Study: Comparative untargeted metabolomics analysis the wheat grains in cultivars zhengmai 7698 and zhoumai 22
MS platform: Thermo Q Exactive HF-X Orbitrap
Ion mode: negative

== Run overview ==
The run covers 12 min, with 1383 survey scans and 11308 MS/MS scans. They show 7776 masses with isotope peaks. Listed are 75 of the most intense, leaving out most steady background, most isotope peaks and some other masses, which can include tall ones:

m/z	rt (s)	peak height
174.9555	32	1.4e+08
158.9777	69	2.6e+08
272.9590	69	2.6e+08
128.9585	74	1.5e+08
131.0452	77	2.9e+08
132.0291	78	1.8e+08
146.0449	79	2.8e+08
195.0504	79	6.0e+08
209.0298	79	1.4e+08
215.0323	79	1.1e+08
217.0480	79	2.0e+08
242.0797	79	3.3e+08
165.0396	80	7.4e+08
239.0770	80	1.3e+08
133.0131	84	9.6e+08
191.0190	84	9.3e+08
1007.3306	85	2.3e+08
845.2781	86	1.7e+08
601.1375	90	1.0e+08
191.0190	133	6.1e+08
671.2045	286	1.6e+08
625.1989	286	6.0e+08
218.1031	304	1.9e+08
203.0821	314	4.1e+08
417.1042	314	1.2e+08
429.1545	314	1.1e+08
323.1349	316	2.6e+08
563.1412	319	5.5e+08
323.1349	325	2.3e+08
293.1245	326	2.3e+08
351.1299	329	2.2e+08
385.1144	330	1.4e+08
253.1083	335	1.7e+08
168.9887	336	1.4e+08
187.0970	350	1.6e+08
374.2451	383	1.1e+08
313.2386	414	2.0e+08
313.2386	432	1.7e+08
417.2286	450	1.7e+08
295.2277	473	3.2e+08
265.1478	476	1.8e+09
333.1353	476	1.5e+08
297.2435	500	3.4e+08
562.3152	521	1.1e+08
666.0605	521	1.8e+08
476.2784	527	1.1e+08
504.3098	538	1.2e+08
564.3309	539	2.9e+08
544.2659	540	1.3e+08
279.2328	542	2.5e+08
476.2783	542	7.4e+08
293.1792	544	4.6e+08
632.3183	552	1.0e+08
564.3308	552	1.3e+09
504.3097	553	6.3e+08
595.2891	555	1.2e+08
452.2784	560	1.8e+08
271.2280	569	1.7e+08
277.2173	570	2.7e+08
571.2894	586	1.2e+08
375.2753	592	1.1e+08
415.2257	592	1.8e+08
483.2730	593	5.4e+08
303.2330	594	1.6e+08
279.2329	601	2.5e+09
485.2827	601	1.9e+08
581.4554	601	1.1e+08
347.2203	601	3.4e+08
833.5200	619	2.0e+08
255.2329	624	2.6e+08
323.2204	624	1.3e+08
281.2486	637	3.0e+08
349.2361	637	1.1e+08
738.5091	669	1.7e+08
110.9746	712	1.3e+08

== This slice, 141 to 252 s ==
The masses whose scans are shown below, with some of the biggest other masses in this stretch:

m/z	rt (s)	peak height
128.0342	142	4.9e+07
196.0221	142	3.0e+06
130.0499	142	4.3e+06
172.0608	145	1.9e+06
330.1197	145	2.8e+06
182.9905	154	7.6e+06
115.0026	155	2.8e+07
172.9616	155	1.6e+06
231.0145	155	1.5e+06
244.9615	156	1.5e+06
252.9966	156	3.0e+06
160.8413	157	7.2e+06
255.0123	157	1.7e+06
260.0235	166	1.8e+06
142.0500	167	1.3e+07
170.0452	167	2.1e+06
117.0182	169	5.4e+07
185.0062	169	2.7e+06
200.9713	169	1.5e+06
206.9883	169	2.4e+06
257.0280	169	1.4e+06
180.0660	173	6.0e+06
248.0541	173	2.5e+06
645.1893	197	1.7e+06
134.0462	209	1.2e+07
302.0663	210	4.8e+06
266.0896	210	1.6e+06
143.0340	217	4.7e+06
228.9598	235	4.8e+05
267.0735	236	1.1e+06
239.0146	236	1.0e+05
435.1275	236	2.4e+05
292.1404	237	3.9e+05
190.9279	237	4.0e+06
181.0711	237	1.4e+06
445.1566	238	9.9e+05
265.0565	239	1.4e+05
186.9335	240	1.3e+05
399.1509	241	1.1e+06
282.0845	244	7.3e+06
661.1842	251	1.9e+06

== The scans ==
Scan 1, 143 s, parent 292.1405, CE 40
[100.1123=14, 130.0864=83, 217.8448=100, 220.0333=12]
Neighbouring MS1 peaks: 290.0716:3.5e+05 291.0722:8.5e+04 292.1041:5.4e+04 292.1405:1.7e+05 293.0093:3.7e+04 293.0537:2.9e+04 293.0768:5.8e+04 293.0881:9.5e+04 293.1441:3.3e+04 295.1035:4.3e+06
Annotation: Ion formula probably C12H22NO7-. Some main peaks are unassigned, so the spectrum may be mixed.

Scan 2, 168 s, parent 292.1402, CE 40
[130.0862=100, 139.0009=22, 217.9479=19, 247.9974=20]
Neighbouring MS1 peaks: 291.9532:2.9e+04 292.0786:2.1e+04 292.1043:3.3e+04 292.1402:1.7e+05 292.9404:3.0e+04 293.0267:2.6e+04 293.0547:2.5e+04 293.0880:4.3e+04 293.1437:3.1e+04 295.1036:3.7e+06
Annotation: Likely formula C12H23NO7 ([M-H]-, ion C12H22NO7-). Confidence 0.77.
Possible structures for C12H23NO7 [M-H]- (probability):
CC(C)CC(N)C(=O)OC1C(O)C(O)OC(CO)C1O 16%
CC(C)CC(N)C(=O)OCC1OC(O)C(O)C(O)C1O 6%
CCC(C)C(N)C(=O)OC1C(O)C(O)OC(CO)C1O 5%
something else 73%
Fragment ions:
130.0862: C6H12NO2-

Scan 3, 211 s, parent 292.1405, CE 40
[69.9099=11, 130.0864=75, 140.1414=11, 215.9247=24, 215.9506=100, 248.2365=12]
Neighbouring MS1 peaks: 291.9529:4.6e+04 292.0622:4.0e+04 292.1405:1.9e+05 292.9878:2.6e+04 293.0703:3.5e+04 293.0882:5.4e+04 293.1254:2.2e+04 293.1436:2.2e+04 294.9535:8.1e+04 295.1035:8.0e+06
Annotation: Ion formula probably C12H22NO7-. Some main peaks are unassigned, so the spectrum may be mixed.

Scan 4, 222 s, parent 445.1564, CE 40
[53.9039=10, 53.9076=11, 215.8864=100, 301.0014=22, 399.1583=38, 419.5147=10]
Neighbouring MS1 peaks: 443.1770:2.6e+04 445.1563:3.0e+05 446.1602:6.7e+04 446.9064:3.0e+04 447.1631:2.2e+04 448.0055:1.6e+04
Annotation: Composition C16H29O14-; not identified further. This ion alone may not settle the call. Some main peaks are unassigned, so the spectrum may be mixed.

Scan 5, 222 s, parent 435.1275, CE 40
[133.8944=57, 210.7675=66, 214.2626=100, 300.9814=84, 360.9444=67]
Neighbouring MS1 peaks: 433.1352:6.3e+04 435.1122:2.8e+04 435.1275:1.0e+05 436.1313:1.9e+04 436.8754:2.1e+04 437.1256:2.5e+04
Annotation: Comes out with scan 4, and the two masses fit one molecule, C15H28O12, as [M+HCOO]- there and [M+Cl]- here. So this ion is probably C15H28ClO12-.

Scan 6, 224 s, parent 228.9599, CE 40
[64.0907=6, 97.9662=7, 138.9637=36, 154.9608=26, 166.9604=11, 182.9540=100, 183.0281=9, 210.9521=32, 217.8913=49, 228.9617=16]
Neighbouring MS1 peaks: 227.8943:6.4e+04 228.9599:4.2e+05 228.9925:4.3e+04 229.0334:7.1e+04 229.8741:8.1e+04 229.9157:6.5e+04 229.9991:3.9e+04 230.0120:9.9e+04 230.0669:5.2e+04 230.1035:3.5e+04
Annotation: Reads as inorganic or metal-containing ion. Confidence 0.80.

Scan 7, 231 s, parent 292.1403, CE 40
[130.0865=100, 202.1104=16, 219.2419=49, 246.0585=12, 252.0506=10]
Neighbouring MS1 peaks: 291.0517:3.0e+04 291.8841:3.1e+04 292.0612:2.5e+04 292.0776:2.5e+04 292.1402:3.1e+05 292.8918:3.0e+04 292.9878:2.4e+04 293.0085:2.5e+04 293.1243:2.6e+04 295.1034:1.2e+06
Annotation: Composition C12H22NO7-; not identified further. Confidence 0.96.
Possible structures for C12H23NO7 [M-H]- (probability):
Fructosyl isoleucine, CCC(C)C(NC1(CO)OC(CO)C(O)C1O)C(=O)O 12%
CC(C)CC(N)C(=O)OC1C(O)C(O)OC(CO)C1O 5%
Fructosyl leucine, CC(C)CC(NC1(CO)OC(CO)C(O)C1O)C(=O)O 4%
something else 79%
Fragment ions:
130.0865: C6H12NO2-

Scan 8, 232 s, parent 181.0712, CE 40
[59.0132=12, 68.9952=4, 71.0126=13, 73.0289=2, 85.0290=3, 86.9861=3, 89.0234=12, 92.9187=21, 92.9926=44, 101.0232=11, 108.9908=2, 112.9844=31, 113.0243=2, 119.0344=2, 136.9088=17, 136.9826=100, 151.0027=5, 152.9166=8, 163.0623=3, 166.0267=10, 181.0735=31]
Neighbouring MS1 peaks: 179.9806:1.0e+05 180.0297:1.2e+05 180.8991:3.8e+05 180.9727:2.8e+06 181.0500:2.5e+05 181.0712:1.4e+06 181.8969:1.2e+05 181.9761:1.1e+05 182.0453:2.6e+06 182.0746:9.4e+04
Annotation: Composition C6H13O6-; not identified further. A better scan would help confirm this. Some main peaks are unassigned, so the spectrum may be mixed. The spectrum may be mixed.

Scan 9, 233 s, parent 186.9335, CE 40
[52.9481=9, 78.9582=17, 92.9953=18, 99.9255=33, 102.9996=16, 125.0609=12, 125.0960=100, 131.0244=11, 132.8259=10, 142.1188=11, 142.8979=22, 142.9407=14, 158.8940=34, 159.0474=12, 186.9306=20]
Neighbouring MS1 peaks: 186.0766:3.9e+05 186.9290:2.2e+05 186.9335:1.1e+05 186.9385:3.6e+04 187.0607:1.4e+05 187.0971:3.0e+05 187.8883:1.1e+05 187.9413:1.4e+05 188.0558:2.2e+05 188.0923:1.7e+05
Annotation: Reads as inorganic or metal-containing ion. Confidence 0.80. The spectrum may be mixed.

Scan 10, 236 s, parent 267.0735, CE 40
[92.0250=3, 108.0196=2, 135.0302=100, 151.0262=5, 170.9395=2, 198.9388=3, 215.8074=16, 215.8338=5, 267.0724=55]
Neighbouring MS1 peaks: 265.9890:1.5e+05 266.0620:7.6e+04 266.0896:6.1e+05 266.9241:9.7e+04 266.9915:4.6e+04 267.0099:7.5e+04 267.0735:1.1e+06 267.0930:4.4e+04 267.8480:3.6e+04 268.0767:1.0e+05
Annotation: Composition C10H11N4O5-; not identified further. Confidence 1.00. Likely class: Purine nucleosides.
Fragment ions:
135.0302: C5H3N4O-
267.0724: C10H11N4O5- precursor

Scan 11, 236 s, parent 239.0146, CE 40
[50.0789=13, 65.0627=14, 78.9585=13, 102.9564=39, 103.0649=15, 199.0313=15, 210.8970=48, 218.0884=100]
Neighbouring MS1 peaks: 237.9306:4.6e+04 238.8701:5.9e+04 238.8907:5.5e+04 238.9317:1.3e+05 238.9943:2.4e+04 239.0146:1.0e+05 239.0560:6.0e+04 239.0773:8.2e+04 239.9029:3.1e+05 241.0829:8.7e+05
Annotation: Reads as inorganic or metal-containing ion. A better scan would help confirm this. Confidence 0.78. The spectrum may be mixed.

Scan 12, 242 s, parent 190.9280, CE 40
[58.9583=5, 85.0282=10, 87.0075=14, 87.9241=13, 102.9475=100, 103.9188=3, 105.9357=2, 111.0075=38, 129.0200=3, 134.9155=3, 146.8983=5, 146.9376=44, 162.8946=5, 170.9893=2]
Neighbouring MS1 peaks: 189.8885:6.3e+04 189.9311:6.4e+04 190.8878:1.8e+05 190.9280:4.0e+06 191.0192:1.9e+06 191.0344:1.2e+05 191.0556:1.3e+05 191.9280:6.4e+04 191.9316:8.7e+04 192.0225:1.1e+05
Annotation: Reads as inorganic or metal-containing ion. Confidence 0.80.

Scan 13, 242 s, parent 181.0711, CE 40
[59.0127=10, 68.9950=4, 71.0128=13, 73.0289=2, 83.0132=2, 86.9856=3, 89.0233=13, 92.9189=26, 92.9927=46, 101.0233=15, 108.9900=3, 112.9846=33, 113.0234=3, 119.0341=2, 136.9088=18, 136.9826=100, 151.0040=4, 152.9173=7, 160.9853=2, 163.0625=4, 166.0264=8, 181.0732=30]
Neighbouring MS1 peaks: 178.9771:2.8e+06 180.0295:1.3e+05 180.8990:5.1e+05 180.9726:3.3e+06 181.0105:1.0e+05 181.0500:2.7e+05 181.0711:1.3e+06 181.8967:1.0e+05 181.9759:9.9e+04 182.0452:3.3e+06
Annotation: Composition C6H13O6-; not identified further. A better scan would help confirm this. Some main peaks are unassigned, so the spectrum may be mixed. The spectrum may be mixed.

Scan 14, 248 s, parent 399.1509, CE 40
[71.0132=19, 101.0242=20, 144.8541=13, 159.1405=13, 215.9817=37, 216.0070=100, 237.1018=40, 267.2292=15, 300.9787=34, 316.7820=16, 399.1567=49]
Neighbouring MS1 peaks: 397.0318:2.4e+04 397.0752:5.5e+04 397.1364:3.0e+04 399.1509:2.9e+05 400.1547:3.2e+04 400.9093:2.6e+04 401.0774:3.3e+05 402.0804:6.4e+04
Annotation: This mass peaks at the same time as that of scan 4, and the two masses fit one molecule, C15H28O12, as [M+HCOO]- there and [M-H]- here. The ion is then C15H27O12-.

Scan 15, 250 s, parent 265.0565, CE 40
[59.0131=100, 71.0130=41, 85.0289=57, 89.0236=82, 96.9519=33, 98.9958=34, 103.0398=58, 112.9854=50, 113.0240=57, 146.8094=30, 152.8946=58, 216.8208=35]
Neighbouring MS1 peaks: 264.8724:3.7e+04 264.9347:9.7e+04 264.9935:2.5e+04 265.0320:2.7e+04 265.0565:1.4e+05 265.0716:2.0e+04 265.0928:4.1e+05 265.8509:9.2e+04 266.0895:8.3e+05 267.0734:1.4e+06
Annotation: Composition C9H13O9-; not identified further. Confidence 0.98.
Fragment ions:
59.0131: C2H3O2-
71.0130: C3H3O2-
85.0289: C4H5O2-
89.0236: C3H5O3-
103.0398: C4H7O3-
113.0240: C5H5O3-

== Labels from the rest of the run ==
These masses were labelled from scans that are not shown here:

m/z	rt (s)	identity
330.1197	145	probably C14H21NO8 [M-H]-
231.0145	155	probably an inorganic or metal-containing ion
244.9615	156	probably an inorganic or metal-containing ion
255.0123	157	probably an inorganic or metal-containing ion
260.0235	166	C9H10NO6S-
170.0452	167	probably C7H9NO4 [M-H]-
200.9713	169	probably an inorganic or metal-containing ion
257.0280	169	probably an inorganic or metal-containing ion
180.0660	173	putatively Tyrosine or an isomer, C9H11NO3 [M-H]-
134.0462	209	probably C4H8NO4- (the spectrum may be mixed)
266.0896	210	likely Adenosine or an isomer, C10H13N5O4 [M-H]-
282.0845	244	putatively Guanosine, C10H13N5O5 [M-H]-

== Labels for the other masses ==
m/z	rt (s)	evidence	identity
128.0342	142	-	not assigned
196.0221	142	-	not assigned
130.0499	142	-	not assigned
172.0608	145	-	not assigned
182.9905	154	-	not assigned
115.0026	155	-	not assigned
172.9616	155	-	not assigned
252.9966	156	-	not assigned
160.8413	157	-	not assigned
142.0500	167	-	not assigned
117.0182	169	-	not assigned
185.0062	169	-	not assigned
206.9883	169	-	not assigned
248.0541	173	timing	probably [M-H+HCOONa]- of the molecule that gives 180.0660 (putatively Tyrosine or an isomer)
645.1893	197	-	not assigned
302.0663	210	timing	probably [M+Cl]- of the molecule that gives 266.0896 (likely Adenosine or an isomer)
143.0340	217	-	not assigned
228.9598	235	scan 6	probably an inorganic or metal-containing ion
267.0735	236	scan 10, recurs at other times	C10H11N4O5- (perhaps background, or a peak's tail)
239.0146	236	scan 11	probably an inorganic or metal-containing ion
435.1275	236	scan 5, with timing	probably [M+Cl]- of the molecule that gives 399.1509 (tentatively C15H28O12)
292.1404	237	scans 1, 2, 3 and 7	probably C12H23NO7 [M-H]-
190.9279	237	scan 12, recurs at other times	probably an inorganic or metal-containing ion (perhaps background, or a peak's tail)
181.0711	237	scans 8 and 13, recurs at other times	probably C6H13O6- (the spectrum may be mixed) (perhaps background, or a peak's tail)
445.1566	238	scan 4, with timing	probably [M+HCOO]- of the molecule that gives 399.1509 (tentatively C15H28O12)
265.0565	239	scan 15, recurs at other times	C9H13O9- (perhaps background, or a peak's tail)
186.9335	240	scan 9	probably an inorganic or metal-containing ion
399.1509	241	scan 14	tentatively C15H27O12-, which with 445.1566 and 435.1275 fits [M-H]- of C15H28O12
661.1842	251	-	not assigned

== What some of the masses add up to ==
- At 173 s, 2 masses probably come from one molecule, putatively Tyrosine or an isomer (C9H11NO3): 180.0660 [M-H]- and 248.0541 [M-H+HCOONa]-.
- At 210 s, 2 masses probably come from one molecule, likely Adenosine or an isomer (C10H13N5O4): 266.0896 [M-H]- and 302.0663 [M+Cl]-.
- At 241 s, 3 masses probably come from one molecule, C15H28O12: 399.1509 [M-H]-, 445.1566 [M+HCOO]- and 435.1275 [M+Cl]-.